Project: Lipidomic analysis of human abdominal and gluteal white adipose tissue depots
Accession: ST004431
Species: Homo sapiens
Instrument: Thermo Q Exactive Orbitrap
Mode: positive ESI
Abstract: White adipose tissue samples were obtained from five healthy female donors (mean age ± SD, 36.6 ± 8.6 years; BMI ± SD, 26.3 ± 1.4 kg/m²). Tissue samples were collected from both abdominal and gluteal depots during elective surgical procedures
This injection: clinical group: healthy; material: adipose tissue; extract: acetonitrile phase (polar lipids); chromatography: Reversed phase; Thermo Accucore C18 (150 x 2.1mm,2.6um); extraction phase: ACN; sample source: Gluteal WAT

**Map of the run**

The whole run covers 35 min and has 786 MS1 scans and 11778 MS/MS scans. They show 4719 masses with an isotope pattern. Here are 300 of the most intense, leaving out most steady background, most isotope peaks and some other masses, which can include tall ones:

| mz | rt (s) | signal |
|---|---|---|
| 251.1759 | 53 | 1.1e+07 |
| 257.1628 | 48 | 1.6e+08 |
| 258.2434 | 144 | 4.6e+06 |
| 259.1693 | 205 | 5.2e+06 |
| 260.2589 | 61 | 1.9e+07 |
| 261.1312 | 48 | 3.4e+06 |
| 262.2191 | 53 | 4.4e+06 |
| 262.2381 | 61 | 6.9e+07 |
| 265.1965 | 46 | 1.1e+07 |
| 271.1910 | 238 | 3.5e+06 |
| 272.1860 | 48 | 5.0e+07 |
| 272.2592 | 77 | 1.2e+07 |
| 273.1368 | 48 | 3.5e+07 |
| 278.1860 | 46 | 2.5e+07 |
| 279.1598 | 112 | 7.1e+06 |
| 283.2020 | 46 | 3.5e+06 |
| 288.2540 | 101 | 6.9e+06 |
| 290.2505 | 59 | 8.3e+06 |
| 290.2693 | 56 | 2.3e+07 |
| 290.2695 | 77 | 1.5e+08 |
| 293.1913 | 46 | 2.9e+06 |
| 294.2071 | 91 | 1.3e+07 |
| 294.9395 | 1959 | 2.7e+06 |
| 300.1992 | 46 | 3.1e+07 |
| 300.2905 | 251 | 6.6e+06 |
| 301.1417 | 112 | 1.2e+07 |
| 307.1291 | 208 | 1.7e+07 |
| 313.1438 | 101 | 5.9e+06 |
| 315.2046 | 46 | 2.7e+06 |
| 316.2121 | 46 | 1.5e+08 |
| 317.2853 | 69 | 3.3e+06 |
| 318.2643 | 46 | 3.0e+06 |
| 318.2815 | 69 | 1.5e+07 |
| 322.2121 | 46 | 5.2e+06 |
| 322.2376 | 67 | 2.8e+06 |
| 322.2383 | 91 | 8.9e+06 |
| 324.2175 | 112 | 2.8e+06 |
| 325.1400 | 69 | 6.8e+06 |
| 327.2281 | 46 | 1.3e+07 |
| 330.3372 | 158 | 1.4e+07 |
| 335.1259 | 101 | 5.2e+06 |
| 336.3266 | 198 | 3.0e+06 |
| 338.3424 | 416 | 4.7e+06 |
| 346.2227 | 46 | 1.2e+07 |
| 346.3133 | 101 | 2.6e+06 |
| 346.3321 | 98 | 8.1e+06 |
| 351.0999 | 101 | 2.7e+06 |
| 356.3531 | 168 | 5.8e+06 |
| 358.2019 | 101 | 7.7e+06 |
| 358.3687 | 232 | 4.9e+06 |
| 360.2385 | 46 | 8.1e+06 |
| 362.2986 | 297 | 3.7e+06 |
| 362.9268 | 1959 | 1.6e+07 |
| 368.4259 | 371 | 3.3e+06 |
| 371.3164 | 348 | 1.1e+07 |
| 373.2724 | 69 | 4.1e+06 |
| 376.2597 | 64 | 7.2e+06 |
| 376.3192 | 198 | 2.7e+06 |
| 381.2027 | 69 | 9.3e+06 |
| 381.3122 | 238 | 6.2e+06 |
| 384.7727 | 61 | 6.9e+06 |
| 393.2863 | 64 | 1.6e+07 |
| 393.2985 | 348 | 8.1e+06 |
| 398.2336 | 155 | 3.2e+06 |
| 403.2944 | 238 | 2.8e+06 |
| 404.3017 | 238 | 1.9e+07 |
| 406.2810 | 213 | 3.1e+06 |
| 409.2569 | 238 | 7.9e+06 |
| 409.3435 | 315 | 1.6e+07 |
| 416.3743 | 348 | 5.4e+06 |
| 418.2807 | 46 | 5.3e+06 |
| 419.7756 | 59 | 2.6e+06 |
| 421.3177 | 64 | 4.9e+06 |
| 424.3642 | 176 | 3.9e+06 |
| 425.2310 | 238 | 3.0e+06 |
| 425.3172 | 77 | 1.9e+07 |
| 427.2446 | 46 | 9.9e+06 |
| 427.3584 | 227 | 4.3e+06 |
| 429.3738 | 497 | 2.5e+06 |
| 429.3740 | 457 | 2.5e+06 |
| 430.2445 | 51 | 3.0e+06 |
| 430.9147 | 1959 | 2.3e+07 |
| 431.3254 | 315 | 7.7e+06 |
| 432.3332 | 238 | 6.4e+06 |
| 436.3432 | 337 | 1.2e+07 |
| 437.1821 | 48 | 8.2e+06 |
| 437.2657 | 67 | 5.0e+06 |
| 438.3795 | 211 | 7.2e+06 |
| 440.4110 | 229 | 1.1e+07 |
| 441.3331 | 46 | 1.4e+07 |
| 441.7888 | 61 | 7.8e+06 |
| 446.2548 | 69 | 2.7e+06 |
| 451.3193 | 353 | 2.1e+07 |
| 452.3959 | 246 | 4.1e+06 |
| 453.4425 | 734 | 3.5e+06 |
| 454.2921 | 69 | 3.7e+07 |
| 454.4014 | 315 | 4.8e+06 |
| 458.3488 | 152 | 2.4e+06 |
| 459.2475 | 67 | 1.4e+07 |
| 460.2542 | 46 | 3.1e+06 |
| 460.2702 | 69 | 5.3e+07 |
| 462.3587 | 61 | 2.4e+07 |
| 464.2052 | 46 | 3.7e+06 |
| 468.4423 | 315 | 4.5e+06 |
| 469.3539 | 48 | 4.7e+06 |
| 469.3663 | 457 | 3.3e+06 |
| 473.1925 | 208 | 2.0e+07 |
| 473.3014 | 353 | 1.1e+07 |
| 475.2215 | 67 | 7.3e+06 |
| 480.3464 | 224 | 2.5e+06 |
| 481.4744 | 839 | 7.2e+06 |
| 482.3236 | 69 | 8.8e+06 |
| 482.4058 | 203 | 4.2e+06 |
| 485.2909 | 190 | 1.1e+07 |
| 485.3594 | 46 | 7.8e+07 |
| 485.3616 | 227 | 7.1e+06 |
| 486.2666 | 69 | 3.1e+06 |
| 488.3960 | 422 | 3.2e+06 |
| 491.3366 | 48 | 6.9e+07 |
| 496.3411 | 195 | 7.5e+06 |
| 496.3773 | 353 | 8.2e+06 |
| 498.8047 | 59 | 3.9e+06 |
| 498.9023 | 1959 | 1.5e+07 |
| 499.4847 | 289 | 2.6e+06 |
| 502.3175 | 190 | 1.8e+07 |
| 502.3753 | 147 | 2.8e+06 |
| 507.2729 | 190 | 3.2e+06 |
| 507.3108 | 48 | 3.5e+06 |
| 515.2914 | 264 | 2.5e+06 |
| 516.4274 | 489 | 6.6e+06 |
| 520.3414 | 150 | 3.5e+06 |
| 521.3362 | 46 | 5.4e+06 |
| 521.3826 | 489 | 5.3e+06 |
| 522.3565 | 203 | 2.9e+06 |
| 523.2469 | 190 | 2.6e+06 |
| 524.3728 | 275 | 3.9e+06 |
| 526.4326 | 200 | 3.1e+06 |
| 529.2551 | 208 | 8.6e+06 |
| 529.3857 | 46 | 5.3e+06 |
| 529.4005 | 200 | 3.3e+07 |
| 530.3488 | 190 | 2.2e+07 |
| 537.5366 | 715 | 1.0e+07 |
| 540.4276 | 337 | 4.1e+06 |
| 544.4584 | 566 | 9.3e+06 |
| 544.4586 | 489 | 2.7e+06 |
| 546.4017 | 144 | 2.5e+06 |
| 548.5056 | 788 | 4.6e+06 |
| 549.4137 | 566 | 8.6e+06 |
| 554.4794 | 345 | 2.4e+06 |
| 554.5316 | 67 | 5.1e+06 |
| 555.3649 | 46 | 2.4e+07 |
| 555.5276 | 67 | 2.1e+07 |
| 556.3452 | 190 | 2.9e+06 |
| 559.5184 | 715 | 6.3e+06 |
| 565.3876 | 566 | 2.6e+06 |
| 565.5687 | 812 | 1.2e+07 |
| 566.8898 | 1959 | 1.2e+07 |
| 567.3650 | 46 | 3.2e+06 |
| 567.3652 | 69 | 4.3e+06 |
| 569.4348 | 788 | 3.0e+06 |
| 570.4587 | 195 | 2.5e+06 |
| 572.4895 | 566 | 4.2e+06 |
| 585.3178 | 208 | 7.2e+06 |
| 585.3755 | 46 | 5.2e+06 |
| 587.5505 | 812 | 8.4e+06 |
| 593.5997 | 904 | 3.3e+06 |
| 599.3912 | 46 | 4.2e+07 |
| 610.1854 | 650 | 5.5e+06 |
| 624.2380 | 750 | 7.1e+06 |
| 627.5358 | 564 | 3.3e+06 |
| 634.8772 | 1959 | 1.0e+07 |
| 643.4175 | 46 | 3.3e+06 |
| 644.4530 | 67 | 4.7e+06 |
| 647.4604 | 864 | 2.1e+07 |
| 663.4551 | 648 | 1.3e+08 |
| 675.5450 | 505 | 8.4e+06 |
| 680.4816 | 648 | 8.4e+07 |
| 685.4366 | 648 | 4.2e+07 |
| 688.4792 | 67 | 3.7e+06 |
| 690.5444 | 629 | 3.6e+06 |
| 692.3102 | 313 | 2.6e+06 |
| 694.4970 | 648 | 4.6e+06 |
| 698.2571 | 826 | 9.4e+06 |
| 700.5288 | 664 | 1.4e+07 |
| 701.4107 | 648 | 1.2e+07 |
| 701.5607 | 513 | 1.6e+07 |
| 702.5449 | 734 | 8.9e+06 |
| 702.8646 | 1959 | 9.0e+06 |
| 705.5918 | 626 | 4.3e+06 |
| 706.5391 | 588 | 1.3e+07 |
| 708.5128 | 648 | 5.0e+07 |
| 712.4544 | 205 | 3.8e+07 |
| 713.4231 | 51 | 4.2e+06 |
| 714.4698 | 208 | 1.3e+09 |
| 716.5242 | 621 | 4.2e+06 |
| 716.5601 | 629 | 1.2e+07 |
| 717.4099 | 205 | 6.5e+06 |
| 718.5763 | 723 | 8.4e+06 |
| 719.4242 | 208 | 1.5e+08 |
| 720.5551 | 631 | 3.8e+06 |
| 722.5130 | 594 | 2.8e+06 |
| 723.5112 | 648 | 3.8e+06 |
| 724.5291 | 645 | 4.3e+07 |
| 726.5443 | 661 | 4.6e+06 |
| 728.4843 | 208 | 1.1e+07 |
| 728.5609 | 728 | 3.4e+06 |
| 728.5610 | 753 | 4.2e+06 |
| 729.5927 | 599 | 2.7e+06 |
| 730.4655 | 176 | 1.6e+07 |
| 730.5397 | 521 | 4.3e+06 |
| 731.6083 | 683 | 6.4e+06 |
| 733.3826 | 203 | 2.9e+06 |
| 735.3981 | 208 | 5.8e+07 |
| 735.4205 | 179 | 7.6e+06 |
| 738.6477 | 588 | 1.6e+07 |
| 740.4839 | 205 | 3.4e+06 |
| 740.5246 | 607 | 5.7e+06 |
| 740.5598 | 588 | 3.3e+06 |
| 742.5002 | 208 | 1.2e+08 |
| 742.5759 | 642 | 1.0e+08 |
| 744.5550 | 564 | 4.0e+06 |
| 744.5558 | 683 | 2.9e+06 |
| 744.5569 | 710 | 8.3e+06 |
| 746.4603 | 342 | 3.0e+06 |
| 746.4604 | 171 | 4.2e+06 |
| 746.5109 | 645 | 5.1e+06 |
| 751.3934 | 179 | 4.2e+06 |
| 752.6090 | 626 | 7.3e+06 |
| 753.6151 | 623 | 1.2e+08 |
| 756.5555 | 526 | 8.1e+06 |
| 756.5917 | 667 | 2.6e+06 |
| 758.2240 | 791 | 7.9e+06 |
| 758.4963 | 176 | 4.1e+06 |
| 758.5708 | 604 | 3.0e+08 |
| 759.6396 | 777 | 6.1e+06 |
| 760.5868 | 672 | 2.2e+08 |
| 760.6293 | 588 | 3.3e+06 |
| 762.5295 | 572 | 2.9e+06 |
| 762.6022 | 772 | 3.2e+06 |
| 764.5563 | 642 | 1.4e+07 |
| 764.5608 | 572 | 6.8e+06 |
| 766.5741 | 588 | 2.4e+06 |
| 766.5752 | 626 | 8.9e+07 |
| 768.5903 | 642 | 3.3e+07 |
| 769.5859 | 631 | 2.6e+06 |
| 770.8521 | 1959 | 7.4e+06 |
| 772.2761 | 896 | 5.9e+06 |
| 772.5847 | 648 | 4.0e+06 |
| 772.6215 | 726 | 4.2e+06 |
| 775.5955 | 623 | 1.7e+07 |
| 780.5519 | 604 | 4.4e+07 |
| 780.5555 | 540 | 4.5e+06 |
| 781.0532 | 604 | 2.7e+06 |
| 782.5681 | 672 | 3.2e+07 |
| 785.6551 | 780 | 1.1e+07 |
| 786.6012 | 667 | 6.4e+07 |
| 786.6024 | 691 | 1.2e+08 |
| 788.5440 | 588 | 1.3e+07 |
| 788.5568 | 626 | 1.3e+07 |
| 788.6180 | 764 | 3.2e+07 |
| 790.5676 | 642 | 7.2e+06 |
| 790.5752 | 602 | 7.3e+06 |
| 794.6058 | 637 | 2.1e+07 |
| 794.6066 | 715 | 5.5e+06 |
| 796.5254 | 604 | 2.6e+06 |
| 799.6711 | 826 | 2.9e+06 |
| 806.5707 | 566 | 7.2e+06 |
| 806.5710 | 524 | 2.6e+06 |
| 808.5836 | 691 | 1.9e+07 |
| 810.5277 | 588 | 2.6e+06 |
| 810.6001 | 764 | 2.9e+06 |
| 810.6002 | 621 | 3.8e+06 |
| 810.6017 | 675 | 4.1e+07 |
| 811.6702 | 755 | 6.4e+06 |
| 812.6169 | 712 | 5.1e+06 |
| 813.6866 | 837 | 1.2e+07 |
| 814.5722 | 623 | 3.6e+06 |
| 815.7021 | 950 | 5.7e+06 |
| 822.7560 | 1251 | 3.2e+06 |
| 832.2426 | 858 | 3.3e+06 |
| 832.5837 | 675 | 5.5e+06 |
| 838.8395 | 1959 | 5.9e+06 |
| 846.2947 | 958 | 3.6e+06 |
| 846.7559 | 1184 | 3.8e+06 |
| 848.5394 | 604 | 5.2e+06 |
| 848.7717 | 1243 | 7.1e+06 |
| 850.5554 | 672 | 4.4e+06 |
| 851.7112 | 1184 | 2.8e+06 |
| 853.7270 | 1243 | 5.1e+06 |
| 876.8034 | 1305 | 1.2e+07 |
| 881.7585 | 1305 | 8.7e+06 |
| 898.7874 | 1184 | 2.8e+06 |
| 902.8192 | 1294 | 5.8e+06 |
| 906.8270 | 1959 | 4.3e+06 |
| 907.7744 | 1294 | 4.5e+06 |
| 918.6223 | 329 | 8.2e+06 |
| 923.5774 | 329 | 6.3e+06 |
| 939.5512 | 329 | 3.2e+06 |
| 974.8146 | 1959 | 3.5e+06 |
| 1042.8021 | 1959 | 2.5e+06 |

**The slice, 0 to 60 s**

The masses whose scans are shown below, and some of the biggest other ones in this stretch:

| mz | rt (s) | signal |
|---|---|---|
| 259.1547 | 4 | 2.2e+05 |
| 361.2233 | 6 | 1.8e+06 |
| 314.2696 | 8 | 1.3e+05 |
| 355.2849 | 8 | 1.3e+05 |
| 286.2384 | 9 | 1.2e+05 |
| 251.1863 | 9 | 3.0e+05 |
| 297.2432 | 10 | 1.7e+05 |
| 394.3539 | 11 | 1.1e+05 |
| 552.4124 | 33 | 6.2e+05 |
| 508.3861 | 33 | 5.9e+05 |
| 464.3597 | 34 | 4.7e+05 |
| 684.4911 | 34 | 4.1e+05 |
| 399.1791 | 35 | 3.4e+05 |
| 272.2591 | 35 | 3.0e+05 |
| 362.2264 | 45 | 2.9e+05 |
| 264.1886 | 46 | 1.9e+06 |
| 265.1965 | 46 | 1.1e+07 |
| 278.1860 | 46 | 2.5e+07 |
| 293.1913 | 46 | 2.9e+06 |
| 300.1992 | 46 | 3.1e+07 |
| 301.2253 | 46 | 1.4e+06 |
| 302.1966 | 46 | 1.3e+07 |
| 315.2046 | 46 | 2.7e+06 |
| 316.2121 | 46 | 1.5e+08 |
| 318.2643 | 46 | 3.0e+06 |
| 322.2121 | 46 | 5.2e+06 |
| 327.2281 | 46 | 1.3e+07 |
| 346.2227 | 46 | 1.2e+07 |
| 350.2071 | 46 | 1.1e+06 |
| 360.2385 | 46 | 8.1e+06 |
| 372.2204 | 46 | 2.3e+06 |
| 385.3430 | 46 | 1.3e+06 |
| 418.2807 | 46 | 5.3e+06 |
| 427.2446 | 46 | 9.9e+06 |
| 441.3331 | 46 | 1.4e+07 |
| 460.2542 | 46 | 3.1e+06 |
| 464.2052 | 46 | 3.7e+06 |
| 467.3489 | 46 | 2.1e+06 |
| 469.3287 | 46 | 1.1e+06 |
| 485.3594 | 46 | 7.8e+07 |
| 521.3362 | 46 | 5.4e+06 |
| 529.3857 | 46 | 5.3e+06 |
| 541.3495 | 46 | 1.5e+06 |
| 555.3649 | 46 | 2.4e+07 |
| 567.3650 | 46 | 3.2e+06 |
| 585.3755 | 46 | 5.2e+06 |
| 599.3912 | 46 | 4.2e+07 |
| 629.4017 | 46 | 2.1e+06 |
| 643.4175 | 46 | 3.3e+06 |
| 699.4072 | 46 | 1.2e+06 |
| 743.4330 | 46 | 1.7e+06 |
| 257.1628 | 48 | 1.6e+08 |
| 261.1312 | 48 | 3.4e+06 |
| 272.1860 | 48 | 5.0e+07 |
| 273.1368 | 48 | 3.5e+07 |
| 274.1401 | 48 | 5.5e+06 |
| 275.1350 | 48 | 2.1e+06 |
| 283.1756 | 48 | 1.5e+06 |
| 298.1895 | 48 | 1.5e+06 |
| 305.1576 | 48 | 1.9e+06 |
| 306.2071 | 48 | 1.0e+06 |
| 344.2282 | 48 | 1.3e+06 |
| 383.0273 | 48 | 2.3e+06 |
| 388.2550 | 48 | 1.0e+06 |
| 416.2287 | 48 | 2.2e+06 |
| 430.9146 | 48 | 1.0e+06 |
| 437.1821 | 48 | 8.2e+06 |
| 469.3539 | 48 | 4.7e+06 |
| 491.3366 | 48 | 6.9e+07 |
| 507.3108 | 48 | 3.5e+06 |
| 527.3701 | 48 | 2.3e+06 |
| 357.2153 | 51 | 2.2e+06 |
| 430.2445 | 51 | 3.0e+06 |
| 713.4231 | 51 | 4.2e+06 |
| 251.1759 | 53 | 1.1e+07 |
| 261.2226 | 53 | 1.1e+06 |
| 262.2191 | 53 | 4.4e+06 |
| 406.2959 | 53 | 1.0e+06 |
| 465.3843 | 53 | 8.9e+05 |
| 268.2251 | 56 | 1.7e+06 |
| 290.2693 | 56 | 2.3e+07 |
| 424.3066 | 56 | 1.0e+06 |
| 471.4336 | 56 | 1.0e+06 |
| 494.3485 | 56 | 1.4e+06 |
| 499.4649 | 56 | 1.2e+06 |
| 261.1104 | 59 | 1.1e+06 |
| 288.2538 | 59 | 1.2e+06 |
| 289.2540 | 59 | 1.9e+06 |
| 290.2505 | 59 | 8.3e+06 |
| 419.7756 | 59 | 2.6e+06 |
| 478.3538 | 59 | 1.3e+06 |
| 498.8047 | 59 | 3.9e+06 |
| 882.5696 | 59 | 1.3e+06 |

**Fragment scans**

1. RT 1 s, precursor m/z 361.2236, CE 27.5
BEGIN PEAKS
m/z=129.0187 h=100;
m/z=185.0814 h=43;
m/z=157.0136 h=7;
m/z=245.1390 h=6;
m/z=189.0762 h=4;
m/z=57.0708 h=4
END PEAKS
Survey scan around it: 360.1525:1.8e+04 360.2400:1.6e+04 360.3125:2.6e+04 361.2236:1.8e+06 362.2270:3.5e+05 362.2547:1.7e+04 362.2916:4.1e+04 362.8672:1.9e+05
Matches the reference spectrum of Tributyl citrate. Formula C18H32O7, ion [M+H]+, structure CCCCOC(=O)CC(O)(CC(=O)OCCCC)C(=O)OCCCC. Class: Organic acids and derivatives > Carboxylic acids and derivatives.
Assigned peaks:
57.0708: C4H9+ (piece *CCCC)
129.0187: C5H5O4+
157.0136: C6H5O5+
185.0814: C9H13O4+ loss of C9H20O3

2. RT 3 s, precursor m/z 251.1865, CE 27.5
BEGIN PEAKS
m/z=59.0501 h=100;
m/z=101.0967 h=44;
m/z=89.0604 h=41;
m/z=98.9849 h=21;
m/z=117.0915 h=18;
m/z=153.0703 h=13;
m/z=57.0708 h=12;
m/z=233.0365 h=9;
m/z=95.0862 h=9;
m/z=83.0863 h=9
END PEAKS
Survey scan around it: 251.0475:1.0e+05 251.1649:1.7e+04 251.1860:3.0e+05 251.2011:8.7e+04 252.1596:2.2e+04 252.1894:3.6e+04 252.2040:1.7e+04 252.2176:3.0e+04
C12H27O5+; most likely C12H26O5 as [M+H]+. No structure assigned.
Assigned peaks:
57.0708: C4H9+ loss of C8H18O5
59.0501: C3H7O+ loss of C9H20O4
83.0863: C6H11+
89.0604: C4H9O2+ loss of C8H18O3
95.0862: C7H11+
101.0967: C6H13O+ loss of C6H14O4
117.0915: C6H13O2+ loss of C6H14O3

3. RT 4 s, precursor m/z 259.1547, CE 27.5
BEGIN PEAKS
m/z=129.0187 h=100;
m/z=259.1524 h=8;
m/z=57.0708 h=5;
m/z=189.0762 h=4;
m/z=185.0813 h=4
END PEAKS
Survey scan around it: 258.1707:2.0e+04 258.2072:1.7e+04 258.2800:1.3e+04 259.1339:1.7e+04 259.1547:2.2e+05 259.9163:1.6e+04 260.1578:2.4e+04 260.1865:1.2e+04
C13H23O5+; most likely C13H22O5 as [M+H]+. No structure assigned. Class: Keto acids and derivatives.
Assigned peaks:
57.0708: C4H9+
129.0187: C5H5O4+ loss of C8H18O
185.0813: C9H13O4+ loss of C4H10O
189.0762: C8H13O5+ loss of C5H10
259.1524: C13H23O5+ (precursor)
Structure candidates for C13H22O5 [M+H]+, most likely first:
bis(2-methylpropyl) 3-oxopentanedioate, CC(C)COC(=O)CC(=O)CC(=O)OCC(C)C: 0.07
dibutyl 3-oxopentanedioate, CCCCOC(=O)CC(=O)CC(=O)OCCCC: 0.07
dibutyl 2-acetylpropanedioate, CCCCOC(=O)C(C(C)=O)C(=O)OCCCC: 0.06
bis(2-methylpropyl) 2-acetylpropanedioate, CC(=O)C(C(=O)OCC(C)C)C(=O)OCC(C)C: 0.05
something else: 0.75

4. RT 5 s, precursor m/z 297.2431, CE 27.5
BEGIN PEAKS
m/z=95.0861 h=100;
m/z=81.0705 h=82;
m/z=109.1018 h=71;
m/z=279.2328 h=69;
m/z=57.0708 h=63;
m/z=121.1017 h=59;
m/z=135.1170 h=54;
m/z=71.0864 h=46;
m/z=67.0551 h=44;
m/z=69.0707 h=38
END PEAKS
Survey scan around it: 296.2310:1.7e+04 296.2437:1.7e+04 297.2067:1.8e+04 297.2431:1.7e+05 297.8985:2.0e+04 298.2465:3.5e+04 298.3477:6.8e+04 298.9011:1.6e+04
The ion is C18H33O3+.
Assigned peaks:
57.0708: C4H9+
67.0551: C5H7+
69.0707: C5H9+
71.0864: C5H11+
81.0705: C6H9+
95.0861: C7H11+
109.1018: C8H13+ loss of C10H20O3
121.1017: C9H13+ loss of C9H20O3
135.1170: C10H15+ loss of C8H18O3
279.2328: C18H31O2+ loss of H2O

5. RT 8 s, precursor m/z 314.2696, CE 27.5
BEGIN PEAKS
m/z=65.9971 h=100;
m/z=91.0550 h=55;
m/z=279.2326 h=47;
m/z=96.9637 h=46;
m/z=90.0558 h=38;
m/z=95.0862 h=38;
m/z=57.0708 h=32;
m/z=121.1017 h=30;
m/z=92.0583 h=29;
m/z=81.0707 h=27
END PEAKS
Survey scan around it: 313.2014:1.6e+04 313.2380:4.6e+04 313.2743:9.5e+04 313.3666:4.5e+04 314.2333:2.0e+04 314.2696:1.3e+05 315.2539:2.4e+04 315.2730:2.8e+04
The ion is C18H36NO3+.
Assigned peaks:
57.0708: C4H9+
65.9971: C3NO+
81.0707: C6H9+
90.0558: C3H8NO2+
91.0550: C7H7+
95.0862: C7H11+
121.1017: C9H13+
279.2326: C18H31O2+ loss of H2O + NH3

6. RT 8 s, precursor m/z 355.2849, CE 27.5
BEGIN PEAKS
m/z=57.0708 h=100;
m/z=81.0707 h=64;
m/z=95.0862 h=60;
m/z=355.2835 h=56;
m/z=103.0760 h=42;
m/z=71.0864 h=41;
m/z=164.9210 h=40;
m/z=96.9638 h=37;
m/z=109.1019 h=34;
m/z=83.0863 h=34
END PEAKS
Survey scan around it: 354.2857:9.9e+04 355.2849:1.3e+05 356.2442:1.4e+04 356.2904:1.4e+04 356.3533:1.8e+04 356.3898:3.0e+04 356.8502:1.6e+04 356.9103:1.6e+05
The ion is C21H39O4+.
Assigned peaks:
57.0708: C4H9+
71.0864: C5H11+
81.0707: C6H9+
83.0863: C6H11+
95.0862: C7H11+
103.0760: C5H11O2+
109.1019: C8H13+
355.2835: C21H39O4+ (precursor)

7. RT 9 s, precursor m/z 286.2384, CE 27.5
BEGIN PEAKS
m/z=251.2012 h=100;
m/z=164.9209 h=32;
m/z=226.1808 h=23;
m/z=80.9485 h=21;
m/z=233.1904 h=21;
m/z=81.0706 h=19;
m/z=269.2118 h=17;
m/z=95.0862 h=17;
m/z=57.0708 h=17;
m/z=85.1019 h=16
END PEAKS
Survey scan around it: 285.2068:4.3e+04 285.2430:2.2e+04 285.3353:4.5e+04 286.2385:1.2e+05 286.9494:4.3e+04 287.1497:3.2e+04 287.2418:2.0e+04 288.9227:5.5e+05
The ion is C16H32NO3+.
Assigned peaks:
57.0708: C4H9+
81.0706: C6H9+
85.1019: C6H13+
95.0862: C7H11+ loss of C9H21NO3
226.1808: C13H24NO2+ loss of C3H8O
233.1904: C16H25O+ loss of 2 H2O + NH3
251.2012: C16H27O2+ loss of H2O + NH3
269.2118: C16H29O3+ loss of NH3

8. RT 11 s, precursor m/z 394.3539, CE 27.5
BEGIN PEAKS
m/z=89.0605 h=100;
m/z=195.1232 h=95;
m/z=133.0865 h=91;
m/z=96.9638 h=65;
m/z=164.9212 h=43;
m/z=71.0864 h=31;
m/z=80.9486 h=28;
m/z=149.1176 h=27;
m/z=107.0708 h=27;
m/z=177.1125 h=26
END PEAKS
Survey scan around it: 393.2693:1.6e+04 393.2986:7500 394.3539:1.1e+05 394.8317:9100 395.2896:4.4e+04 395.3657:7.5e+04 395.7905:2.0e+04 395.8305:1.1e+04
C21H48NO5+; most likely C21H44O5 as [M+NH4]+. No structure assigned. Class: Organooxygen compounds.
Assigned peaks:
71.0864: C5H11+
107.0708: C4H11O3+
149.1176: C7H17O3+
195.1232: C8H19O5+ loss of C13H29N
Structure candidates for C21H44O5 [M+NH4]+, most likely first:
2-[2-[2-(2-tridecoxyethoxy)ethoxy]ethoxy]ethanol, CCCCCCCCCCCCCOCCOCCOCCOCCO: 0.13
CCCCCCCCCCCC(C)OCCOCCOCCOCCO (in silico): 0.04
something else: 0.83

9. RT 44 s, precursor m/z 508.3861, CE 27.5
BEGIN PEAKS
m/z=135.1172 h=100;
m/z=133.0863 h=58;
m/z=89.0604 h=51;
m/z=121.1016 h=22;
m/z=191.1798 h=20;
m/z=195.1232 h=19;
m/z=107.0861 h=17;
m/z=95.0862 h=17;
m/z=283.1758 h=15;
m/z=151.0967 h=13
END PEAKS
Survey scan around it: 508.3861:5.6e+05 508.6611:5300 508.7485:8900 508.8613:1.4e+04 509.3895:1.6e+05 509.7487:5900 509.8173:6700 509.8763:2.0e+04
C26H54NO8+; most likely C26H50O8 as [M+NH4]+. No structure assigned.
Assigned peaks:
89.0604: C4H9O2+
95.0862: C7H11+
107.0861: C8H11+
121.1016: C9H13+
133.0863: C6H13O3+
135.1172: C10H15+
151.0967: C6H15O4+
191.1798: C14H23+
195.1232: C8H19O5+
283.1758: C12H27O7+

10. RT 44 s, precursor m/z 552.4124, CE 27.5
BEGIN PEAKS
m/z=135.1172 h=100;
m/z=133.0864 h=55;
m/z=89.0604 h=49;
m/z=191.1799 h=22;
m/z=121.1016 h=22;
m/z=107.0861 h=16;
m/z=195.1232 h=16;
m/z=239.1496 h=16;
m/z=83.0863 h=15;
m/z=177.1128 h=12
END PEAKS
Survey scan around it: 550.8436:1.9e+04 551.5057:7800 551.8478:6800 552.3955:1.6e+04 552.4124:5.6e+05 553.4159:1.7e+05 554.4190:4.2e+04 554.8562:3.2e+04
Ion formula probably C28H58NO9+.
Assigned peaks:
83.0863: C6H11+
89.0604: C4H9O2+
107.0861: C8H11+
121.1016: C9H13+
133.0864: C6H13O3+
135.1172: C10H15+
177.1128: C8H17O4+
191.1799: C14H23+
195.1232: C8H19O5+
239.1496: C10H23O6+

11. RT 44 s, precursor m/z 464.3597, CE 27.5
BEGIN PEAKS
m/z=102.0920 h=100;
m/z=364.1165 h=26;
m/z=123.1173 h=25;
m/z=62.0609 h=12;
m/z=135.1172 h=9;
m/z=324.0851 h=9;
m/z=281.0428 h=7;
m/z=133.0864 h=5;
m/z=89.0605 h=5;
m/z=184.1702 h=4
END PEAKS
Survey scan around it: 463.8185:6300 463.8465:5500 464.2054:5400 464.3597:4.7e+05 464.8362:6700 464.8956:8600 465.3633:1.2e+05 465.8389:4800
Small ions: 135.1172 C10H15+, 133.0864 C6H13O3+, 123.1173 C9H15+, 102.0920 C5H12NO+. Candidate ion formulas, none certain: C24H50NO7+, score 0.46. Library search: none.

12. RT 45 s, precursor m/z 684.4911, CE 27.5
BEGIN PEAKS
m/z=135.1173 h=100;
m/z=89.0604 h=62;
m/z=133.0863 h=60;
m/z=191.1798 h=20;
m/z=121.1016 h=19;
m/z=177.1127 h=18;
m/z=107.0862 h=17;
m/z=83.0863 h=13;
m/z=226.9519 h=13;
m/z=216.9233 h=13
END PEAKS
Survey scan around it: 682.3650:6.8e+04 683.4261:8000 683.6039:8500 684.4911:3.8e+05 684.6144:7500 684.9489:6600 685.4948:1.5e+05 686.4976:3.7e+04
Ion formula probably C34H70NO12+.
Assigned peaks:
83.0863: C6H11+
89.0604: C4H9O2+
107.0862: C8H11+
121.1016: C9H13+
133.0863: C6H13O3+
135.1173: C10H15+
177.1127: C8H17O4+
191.1798: C14H23+
Structure candidates for C34H66O12 [M+NH4]+, most likely first:
CC(C)CC(C)(C#CC(C)(CC(C)C)OCCOCCOCCOCCOCCO)OCCOCCOCCOCCOCCO: 0.35
something else: 0.65

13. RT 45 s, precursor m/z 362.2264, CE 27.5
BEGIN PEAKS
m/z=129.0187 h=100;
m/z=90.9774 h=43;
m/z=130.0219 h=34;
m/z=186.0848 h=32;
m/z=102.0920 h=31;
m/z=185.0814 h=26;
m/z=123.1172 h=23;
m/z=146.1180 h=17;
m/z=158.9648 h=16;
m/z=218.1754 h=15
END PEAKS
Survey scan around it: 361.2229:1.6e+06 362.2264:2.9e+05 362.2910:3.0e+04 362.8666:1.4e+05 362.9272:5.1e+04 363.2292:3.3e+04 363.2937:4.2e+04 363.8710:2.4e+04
The ion is C18H33O7+. The selected precursor is its M+1 isotope peak.

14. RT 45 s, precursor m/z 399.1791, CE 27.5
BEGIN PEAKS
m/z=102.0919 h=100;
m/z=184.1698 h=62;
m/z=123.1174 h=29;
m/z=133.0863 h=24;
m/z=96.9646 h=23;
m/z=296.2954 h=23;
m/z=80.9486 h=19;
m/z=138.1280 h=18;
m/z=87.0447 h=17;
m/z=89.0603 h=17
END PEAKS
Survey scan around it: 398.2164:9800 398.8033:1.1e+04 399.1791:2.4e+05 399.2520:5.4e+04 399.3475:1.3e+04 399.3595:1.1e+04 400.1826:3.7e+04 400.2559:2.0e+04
Small ions: 138.1280 C9H16N+, 133.0863 C6H13O3+, 123.1174 C9H15+, 102.0919 C5H12NO+, 89.0603 C4H9O2+, 87.0447 C4H7O2+. Often a marker: 133.0863 (polyethylene glycol unit), 89.0603 (polyethylene glycol unit); isomers are possible. No confident formula. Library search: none.

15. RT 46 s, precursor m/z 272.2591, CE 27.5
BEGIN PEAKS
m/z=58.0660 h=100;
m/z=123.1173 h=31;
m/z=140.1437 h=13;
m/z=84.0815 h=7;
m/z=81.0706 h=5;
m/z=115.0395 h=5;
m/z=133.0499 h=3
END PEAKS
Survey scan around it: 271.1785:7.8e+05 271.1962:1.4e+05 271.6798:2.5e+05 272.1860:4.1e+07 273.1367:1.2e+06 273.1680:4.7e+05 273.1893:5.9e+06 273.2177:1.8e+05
C16H34NO2+; most likely C16H33NO2 as [M+H]+. No structure assigned. The spectrum may be mixed.
Assigned peaks:
58.0660: C3H8N+
81.0706: C6H9+
84.0815: C5H10N+ loss of C11H24O2
123.1173: C9H15+
140.1437: C9H18N+ loss of C7H16O2

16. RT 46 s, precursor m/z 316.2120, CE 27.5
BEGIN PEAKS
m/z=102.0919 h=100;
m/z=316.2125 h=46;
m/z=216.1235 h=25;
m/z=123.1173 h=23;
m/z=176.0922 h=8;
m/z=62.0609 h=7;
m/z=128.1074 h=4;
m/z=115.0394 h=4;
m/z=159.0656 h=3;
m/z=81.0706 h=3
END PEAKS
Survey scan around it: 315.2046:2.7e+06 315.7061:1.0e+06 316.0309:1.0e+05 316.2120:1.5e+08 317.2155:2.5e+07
[M+H]+ of C16H29NO5; best candidate, uncertain: COC(=O)CCC(=O)OCCN1C(C)(C)CC(O)CC1(C)C. Class: Fatty Acyls.
Assigned peaks:
62.0609: C2H8NO+
102.0919: C5H12NO+
123.1173: C9H15+ loss of C7H15NO5
176.0922: C7H14NO4+ loss of C9H16O
216.1235: C10H18NO4+ loss of C6H12O
316.2125: C16H30NO5+ (precursor)
Structure candidates for C16H29NO5 [M+H]+, most likely first:
COC(=O)CCC(=O)OCCN1C(C)(C)CC(O)CC1(C)C: 0.61
C=C(CC(=O)OC)OOCCN1C(C)(C)CC(O)CC1(C)C: 0.07
COC(=O)CCC(=O)OCCN1C(C)(C)CCC(O)C1(C)C: 0.05
something else: 0.27

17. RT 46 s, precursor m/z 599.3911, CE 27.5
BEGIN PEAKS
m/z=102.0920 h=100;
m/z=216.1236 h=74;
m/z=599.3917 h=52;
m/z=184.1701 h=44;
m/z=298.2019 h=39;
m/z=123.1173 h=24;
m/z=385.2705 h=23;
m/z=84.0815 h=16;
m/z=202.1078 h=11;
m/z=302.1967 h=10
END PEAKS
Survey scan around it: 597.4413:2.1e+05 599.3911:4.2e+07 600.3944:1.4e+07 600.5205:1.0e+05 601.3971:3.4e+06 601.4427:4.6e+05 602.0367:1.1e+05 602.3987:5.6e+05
Candidate ion formulas, none certain: C31H55N2O9+, score 0.74. Under C31H55N2O9+: peaks explained: 385.2705 C20H37N2O5+, 302.1967 C15H28NO5+, 298.2019 C16H28NO4+, 216.1236 C10H18NO4+, 202.1078 C9H16NO4+, 184.1701 C11H22NO+, 123.1173 C9H15+, 102.0920 C5H12NO+, 84.0815 C5H10N+. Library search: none.

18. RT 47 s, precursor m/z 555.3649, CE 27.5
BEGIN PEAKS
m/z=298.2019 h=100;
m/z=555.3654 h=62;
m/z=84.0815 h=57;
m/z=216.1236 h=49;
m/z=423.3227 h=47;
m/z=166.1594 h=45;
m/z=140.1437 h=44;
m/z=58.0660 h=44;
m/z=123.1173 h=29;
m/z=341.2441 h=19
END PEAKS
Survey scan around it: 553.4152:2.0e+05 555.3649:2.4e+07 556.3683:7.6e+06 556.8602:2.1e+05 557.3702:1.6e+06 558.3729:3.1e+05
C29H51N2O8+; most likely C29H50N2O8 as [M+H]+. No structure assigned.
Assigned peaks:
58.0660: C3H8N+
84.0815: C5H10N+
123.1173: C9H15+
140.1437: C9H18N+
166.1594: C11H20N+
216.1236: C10H18NO4+
298.2019: C16H28NO4+
341.2441: C18H33N2O4+
423.3227: C24H43N2O4+ loss of C5H8O4
555.3654: C29H51N2O8+ (precursor)

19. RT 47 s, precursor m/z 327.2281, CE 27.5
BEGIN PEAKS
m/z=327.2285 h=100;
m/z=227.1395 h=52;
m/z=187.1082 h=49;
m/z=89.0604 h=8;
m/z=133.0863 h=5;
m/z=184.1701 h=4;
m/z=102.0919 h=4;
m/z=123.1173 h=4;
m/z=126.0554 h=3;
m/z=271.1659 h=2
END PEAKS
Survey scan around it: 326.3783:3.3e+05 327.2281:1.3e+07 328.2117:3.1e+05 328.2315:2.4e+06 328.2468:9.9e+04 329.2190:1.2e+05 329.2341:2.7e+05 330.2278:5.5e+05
Candidate ion formulas, none certain: C17H31N2O4+, score 0.85. Under C17H31N2O4+: fragment formulas: 227.1395 C11H19N2O3+, 187.1082 C8H15N2O3+, 184.1701 C11H22NO+, 126.0554 C6H8NO2+, 123.1173 C9H15+, 102.0919 C5H12NO+. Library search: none.

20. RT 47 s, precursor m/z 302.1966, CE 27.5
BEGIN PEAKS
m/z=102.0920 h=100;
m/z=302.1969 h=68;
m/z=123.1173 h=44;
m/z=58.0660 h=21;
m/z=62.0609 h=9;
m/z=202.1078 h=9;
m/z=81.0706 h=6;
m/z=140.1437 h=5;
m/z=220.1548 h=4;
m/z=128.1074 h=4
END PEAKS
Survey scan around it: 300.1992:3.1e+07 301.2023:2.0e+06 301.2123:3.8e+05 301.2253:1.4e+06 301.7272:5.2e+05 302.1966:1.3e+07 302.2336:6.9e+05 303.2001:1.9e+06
[M+H]+ of C15H27NO5; best candidate, uncertain: CC1(C)CC(OC(=O)CCC(=O)O)CC(C)(C)N1CCO.
Assigned peaks:
58.0660: C3H8N+
62.0609: C2H8NO+
81.0706: C6H9+
102.0920: C5H12NO+
123.1173: C9H15+ loss of C6H13NO5
140.1437: C9H18N+ loss of C6H10O5
202.1078: C9H16NO4+ loss of C6H12O
220.1548: C10H22NO4+ loss of C5H6O
302.1969: C15H28NO5+ (precursor)
Structure candidates for C15H27NO5 [M+H]+, most likely first:
CC1(C)CC(OC(=O)CCC(=O)O)CC(C)(C)N1CCO: 0.62
CC1(C)CC(O)CC(C)(C)N1CCOC(=O)CCC(=O)O: 0.05
CCON1C(C)(C)CC(OC(=O)CCC(=O)O)CC1(C)C: 0.04
CC(O)N1C(C)(C)CC(OC(=O)CCC(=O)O)CC1(C)C: 0.03
something else: 0.26

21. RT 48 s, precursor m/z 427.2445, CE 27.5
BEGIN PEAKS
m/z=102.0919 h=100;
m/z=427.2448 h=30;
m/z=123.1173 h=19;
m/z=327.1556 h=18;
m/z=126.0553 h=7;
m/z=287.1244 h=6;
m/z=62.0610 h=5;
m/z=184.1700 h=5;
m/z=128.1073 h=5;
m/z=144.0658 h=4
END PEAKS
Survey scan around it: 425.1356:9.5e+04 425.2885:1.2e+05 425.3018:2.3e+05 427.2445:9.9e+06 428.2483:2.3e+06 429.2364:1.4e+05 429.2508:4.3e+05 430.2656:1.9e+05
Candidate ion formulas, none certain: C21H35N2O7+, score 0.73. The first would be C21H34N2O7 as [M+H]+. Under C21H35N2O7+: assigned product ions: 327.1556 C15H23N2O6+, 287.1244 C12H19N2O6+, 184.1700 C11H22NO+, 128.1073 C7H14NO+, 126.0553 C6H8NO2+, 123.1173 C9H15+, 102.0919 C5H12NO+, 62.0610 C2H8NO+. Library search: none.

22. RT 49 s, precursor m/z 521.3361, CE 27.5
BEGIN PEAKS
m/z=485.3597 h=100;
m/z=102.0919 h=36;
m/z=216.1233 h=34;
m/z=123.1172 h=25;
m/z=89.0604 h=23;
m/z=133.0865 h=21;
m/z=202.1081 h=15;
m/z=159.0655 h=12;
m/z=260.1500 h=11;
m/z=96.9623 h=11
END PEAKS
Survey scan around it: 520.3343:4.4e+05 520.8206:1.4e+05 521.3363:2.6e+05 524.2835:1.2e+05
Ion formula probably C22H50NO12+. The selected precursor is its M+1 isotope peak.

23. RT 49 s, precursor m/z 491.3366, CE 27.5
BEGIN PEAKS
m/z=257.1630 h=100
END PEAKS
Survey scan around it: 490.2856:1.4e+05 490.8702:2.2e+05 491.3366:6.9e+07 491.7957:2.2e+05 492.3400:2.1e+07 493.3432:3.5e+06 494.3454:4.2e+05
Ion formula probably C28H44N4NaO2+. This scan alone may not settle the call.
Assigned peaks:
257.1630: C14H22N2NaO+

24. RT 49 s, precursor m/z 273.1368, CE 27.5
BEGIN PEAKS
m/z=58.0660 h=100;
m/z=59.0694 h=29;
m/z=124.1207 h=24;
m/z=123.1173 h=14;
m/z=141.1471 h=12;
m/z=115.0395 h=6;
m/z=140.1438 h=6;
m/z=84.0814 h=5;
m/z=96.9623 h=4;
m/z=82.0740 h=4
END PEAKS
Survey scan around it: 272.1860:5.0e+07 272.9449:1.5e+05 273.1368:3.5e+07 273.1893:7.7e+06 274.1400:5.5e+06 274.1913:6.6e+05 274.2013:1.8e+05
Small ions: 140.1438 C9H18N+, 123.1173 C9H15+. No confident formula. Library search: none.

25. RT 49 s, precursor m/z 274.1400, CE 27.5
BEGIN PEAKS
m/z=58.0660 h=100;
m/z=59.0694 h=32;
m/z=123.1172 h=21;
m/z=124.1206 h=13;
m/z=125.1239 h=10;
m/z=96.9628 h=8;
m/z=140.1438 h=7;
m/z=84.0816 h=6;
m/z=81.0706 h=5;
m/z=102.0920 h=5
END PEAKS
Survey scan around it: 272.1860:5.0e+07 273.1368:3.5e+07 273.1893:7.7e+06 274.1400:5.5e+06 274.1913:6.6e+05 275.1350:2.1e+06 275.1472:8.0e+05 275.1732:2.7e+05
Small ions: 140.1438 C9H18N+, 123.1172 C9H15+. No confident formula. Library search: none.

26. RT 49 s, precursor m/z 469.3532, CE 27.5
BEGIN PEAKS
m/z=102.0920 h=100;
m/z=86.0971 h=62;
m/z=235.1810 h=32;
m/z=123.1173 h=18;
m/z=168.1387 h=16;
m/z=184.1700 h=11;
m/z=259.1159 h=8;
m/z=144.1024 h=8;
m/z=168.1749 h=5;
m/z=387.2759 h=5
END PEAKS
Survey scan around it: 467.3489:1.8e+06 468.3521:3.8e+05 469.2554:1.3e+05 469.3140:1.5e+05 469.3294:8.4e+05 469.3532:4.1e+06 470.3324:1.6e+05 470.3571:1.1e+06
Appears at about the same time as scan 23, and the two masses fit one molecule, C28H44N4O2, as [M+Na]+ there and [M+H]+ here. That would make the ion C28H45N4O2+.
Assigned peaks:
86.0971: C5H12N+
102.0920: C5H12NO+
123.1173: C9H15+
144.1024: C7H14NO2+
168.1387: C10H18NO+
168.1749: C11H22N+
184.1700: C11H22NO+
235.1810: C14H23N2O+
387.2759: C22H35N4O2+ loss of C6H10

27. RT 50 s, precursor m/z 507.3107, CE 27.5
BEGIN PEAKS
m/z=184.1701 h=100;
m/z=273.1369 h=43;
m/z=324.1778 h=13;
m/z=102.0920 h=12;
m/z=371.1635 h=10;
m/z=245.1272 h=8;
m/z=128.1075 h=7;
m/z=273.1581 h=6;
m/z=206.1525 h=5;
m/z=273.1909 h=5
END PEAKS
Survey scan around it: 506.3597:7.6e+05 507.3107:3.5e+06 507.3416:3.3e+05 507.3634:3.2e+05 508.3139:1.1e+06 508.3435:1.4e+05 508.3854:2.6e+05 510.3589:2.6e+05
Elutes with scan 23, and together they fit one molecule, C28H44N4O2, as [M+Na]+ there and [M+K]+ here. That would make the ion C28H44KN4O2+.
Assigned peaks:
102.0920: C5H12NO+
128.1075: C7H14NO+
184.1701: C11H22NO+
273.1369: C14H22KN2O+

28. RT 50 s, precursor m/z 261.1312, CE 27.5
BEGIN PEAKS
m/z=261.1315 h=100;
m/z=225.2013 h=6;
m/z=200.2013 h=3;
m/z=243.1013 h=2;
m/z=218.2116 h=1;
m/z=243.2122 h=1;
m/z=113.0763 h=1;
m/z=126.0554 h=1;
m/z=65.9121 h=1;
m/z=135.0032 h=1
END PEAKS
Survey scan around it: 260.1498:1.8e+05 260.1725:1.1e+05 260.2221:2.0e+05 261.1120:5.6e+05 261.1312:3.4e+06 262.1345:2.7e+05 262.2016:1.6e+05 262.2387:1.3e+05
Ion formula probably C10H22NaO6+. This scan alone may not settle the call.

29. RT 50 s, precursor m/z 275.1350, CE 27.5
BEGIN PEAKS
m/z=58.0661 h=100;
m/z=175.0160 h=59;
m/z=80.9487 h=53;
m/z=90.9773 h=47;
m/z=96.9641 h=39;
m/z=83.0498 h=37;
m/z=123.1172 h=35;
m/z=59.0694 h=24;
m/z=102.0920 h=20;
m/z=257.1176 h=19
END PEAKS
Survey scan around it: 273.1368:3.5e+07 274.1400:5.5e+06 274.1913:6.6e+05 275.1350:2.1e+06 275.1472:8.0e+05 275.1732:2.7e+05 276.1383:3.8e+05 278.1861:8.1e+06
Small ions: 123.1172 C9H15+, 102.0920 C5H12NO+. No confident formula. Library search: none.

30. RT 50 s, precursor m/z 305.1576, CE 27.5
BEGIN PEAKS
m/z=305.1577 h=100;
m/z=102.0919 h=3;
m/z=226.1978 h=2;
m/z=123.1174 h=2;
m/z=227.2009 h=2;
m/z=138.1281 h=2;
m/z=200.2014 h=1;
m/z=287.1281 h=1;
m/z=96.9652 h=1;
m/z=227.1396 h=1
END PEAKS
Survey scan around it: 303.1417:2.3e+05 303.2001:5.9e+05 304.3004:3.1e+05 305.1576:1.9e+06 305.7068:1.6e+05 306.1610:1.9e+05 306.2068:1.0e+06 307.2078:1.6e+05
The ion is C12H26NaO7+. Another ion of the same compound would help confirm this.

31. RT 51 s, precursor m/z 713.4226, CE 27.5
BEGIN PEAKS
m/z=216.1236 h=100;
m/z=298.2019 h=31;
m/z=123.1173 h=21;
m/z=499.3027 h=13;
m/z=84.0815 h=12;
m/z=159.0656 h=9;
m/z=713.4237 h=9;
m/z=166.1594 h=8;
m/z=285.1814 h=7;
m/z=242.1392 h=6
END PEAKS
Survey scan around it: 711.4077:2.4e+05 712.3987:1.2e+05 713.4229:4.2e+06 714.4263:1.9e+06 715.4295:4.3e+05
Ion formula probably C36H61N2O12+.
Assigned peaks:
84.0815: C5H10N+
123.1173: C9H15+
159.0656: C7H11O4+
166.1594: C11H20N+
216.1236: C10H18NO4+
242.1392: C12H20NO4+
285.1814: C14H25N2O4+
298.2019: C16H28NO4+
499.3027: C25H43N2O8+
713.4237: C36H61N2O12+ (precursor)

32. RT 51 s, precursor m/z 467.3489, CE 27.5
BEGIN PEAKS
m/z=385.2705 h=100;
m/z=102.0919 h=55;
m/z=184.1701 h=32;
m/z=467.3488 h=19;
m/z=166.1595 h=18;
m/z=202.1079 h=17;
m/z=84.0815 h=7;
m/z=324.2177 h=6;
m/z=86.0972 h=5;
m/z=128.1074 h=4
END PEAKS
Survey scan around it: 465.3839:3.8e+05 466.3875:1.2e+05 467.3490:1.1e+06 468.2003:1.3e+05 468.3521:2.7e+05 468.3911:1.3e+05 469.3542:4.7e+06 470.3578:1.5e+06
Ion formula probably C26H47N2O5+. Another ion of the same compound would help confirm this.
Assigned peaks:
84.0815: C5H10N+
86.0972: C5H12N+
102.0919: C5H12NO+
128.1074: C7H14NO+
166.1595: C11H20N+
184.1701: C11H22NO+
202.1079: C9H16NO4+
324.2177: C18H30NO4+ loss of C8H17NO
385.2705: C20H37N2O5+ loss of C6H10
467.3488: C26H47N2O5+ (precursor)

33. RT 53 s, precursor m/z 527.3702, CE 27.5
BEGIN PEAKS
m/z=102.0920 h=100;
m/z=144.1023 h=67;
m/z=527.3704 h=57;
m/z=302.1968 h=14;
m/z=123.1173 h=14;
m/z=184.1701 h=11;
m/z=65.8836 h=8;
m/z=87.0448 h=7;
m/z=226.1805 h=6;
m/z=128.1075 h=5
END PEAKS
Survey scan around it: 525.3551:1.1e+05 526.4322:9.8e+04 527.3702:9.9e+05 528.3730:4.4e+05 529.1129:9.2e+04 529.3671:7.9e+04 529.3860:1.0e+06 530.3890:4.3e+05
C28H51N2O7+; most likely C28H50N2O7 as [M+H]+. No structure assigned.
Assigned peaks:
87.0448: C4H7O2+
102.0920: C5H12NO+
123.1173: C9H15+
128.1075: C7H14NO+
144.1023: C7H14NO2+
184.1701: C11H22NO+
226.1805: C13H24NO2+
302.1968: C15H28NO5+
527.3704: C28H51N2O7+ (precursor)
Structure candidates for C28H50N2O7 [M+H]+, most likely first:
CC(=O)OCCN1C(C)(C)CC(OC(=O)CCC(=O)OC2CC(C)(C)N(CCO)C(C)(C)C2)CC1(C)C (in silico): 0.13
something else: 0.87

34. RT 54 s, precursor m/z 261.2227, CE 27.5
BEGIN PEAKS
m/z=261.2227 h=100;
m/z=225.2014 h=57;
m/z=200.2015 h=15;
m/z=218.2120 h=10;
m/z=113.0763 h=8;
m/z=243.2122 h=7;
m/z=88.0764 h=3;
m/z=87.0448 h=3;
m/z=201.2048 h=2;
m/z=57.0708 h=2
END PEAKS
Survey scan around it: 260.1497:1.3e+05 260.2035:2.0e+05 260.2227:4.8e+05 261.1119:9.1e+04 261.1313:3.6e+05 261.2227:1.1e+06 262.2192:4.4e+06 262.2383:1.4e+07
Ion formula probably C18H29O+. May be an in-source fragment.

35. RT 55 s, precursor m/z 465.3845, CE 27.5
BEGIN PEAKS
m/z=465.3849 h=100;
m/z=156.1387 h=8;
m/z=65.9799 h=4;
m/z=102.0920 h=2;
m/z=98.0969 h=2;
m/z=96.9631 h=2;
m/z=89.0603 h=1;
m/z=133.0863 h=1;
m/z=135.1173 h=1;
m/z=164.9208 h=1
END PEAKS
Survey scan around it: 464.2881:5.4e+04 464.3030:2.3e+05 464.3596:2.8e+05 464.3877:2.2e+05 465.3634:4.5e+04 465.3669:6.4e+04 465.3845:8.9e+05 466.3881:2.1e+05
Small ions: 156.1387 C9H18NO+, 135.1173 C10H15+, 133.0863 C6H13O3+, 102.0920 C5H12NO+, 98.0969 C6H12N+, 89.0603 C4H9O2+. Often a marker: 133.0863 (polyethylene glycol unit), 89.0603 (polyethylene glycol unit); isomers are possible. No confident formula. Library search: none.

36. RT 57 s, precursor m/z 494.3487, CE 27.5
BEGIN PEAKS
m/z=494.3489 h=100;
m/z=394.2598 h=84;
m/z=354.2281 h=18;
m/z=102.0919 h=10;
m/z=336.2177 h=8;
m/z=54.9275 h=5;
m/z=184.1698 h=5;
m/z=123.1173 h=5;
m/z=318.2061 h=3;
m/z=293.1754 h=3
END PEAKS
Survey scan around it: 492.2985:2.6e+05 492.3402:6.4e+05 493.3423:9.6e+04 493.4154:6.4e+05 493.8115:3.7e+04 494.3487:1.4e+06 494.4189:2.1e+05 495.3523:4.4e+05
Ion formula probably C28H48NO6+.
Assigned peaks:
102.0919: C5H12NO+
123.1173: C9H15+
184.1698: C11H22NO+
336.2177: C19H30NO4+ loss of C9H18O2
354.2281: C19H32NO5+ loss of C9H16O
394.2598: C22H36NO5+ loss of C6H12O
494.3489: C28H48NO6+ (precursor)

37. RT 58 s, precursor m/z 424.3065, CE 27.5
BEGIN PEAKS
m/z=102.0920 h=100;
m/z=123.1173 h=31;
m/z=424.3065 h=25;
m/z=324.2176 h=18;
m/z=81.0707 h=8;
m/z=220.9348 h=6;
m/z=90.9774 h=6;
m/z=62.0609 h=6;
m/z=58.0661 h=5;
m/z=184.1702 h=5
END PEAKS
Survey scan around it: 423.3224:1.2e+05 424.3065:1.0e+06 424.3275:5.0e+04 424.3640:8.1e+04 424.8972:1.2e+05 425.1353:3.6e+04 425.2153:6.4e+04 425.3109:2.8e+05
C24H42NO5+; most likely C24H41NO5 as [M+H]+. No structure assigned.
Assigned peaks:
58.0661: C3H8N+
62.0609: C2H8NO+
81.0707: C6H9+
102.0920: C5H12NO+
123.1173: C9H15+
184.1702: C11H22NO+
324.2176: C18H30NO4+ loss of C6H12O
424.3065: C24H42NO5+ (precursor)

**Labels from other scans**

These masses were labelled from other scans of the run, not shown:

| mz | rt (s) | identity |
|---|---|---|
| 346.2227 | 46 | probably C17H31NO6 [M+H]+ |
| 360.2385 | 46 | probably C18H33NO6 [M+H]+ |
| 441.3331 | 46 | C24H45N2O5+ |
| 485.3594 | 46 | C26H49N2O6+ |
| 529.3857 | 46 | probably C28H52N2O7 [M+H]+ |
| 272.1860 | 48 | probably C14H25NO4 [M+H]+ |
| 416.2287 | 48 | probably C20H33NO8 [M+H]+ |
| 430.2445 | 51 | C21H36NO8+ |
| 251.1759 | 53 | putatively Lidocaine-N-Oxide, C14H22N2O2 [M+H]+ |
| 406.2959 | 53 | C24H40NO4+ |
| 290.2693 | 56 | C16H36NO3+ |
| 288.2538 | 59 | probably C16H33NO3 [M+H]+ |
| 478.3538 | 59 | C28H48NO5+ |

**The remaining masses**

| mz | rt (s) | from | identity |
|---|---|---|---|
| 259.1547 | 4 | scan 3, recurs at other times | probably C13H22O5 [M+H]+ (perhaps background, or a peak's tail) |
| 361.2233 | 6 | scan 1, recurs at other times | putatively Tributyl citrate, C18H32O7 [M+H]+, usually a lab contaminant (perhaps background, or a peak's tail) |
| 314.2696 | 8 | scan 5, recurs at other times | C18H36NO3+ (perhaps background, or a peak's tail) |
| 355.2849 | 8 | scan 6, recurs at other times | C21H39O4+ (perhaps background, or a peak's tail) |
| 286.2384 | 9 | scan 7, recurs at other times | C16H32NO3+ (perhaps background, or a peak's tail) |
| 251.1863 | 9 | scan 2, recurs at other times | probably C12H26O5 [M+H]+ (perhaps background, or a peak's tail) |
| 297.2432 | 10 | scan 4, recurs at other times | C18H33O3+ (perhaps background, or a peak's tail) |
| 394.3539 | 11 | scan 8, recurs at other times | probably C21H44O5 [M+NH4]+ (perhaps background, or a peak's tail) |
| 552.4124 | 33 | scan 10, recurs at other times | tentatively C28H58NO9+ (perhaps background, or a peak's tail) |
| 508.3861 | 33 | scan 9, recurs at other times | probably C26H50O8 [M+NH4]+ (perhaps background, or a peak's tail) |
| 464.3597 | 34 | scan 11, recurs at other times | unknown (perhaps background, or a peak's tail) |
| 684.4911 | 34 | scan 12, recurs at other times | tentatively C34H70NO12+ (perhaps background, or a peak's tail) |
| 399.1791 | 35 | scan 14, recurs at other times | unknown (perhaps background, or a peak's tail) |
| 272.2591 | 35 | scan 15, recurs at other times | probably C16H33NO2 [M+H]+ (the spectrum may be mixed) (perhaps background, or a peak's tail) |
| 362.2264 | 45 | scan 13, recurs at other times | perhaps an isotope peak of C18H33O7+ (perhaps background, or a peak's tail) |
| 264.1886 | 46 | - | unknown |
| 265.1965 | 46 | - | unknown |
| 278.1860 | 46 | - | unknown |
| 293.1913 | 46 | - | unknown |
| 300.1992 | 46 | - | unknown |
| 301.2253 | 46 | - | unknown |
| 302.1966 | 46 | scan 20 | tentatively CC1(C)CC(OC(=O)CCC(=O)O)CC(C)(C)N1CCO, C15H27NO5 [M+H]+, usually a lab contaminant |
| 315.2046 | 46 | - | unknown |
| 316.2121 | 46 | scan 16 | tentatively COC(=O)CCC(=O)OCCN1C(C)(C)CC(O)CC1(C)C, C16H29NO5 [M+H]+, usually a lab contaminant |
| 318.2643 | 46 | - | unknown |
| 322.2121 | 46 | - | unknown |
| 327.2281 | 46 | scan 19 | unknown |
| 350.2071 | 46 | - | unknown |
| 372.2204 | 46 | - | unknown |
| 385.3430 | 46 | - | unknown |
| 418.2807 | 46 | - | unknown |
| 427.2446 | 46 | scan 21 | unknown |
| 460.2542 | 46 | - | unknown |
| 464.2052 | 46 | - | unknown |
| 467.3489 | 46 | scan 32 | tentatively C26H47N2O5+ |
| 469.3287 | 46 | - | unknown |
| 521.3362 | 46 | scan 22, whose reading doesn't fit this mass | unknown |
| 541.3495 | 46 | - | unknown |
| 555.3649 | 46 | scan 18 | probably C29H50N2O8 [M+H]+ |
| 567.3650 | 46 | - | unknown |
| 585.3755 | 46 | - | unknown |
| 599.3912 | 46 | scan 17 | unknown |
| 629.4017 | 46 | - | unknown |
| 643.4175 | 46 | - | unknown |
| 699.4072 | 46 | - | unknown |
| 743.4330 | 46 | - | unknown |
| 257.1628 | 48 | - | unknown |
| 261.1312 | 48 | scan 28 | tentatively C10H22NaO6+ |
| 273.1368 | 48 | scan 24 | unknown |
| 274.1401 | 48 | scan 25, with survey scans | probably an isotope peak of 273.1368 |
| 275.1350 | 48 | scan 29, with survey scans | probably an isotope peak of 273.1368 |
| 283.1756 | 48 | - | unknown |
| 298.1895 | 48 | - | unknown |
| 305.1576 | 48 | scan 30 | probably C12H26NaO7+ |
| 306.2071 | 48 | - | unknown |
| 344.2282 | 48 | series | probably a PEG-type polymer or detergent, in a series 44.026 Da apart in neutral mass |
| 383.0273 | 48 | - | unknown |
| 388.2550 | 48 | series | probably a PEG-type polymer or detergent, in a series 44.026 Da apart in neutral mass |
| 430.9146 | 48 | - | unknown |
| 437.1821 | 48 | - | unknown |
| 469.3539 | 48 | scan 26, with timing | probably [M+H]+ of the molecule that gives 491.3366 (tentatively C28H44N4O2) |
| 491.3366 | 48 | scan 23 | tentatively C28H44N4NaO2+, which with 469.3539 and 507.3108 fits [M+Na]+ of C28H44N4O2 |
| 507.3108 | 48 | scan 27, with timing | probably [M+K]+ of the molecule that gives 491.3366 (tentatively C28H44N4O2) |
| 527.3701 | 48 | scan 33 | probably C28H50N2O7 [M+H]+ |
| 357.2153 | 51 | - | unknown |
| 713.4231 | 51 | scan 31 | tentatively C36H61N2O12+ |
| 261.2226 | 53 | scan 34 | tentatively C18H29O+ |
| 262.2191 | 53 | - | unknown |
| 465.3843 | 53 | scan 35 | unknown |
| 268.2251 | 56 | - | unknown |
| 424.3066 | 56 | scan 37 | probably C24H41NO5 [M+H]+ |
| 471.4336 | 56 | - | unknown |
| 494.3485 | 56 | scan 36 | tentatively C28H48NO6+ |
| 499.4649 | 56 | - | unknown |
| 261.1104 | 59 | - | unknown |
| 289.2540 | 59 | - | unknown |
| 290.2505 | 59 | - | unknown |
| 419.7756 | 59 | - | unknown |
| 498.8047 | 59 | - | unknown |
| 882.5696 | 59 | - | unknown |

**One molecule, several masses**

- At 48 s, 3 masses probably come from one molecule, C28H44N4O2: 491.3366 [M+Na]+, 469.3539 [M+H]+ and 507.3108 [M+K]+.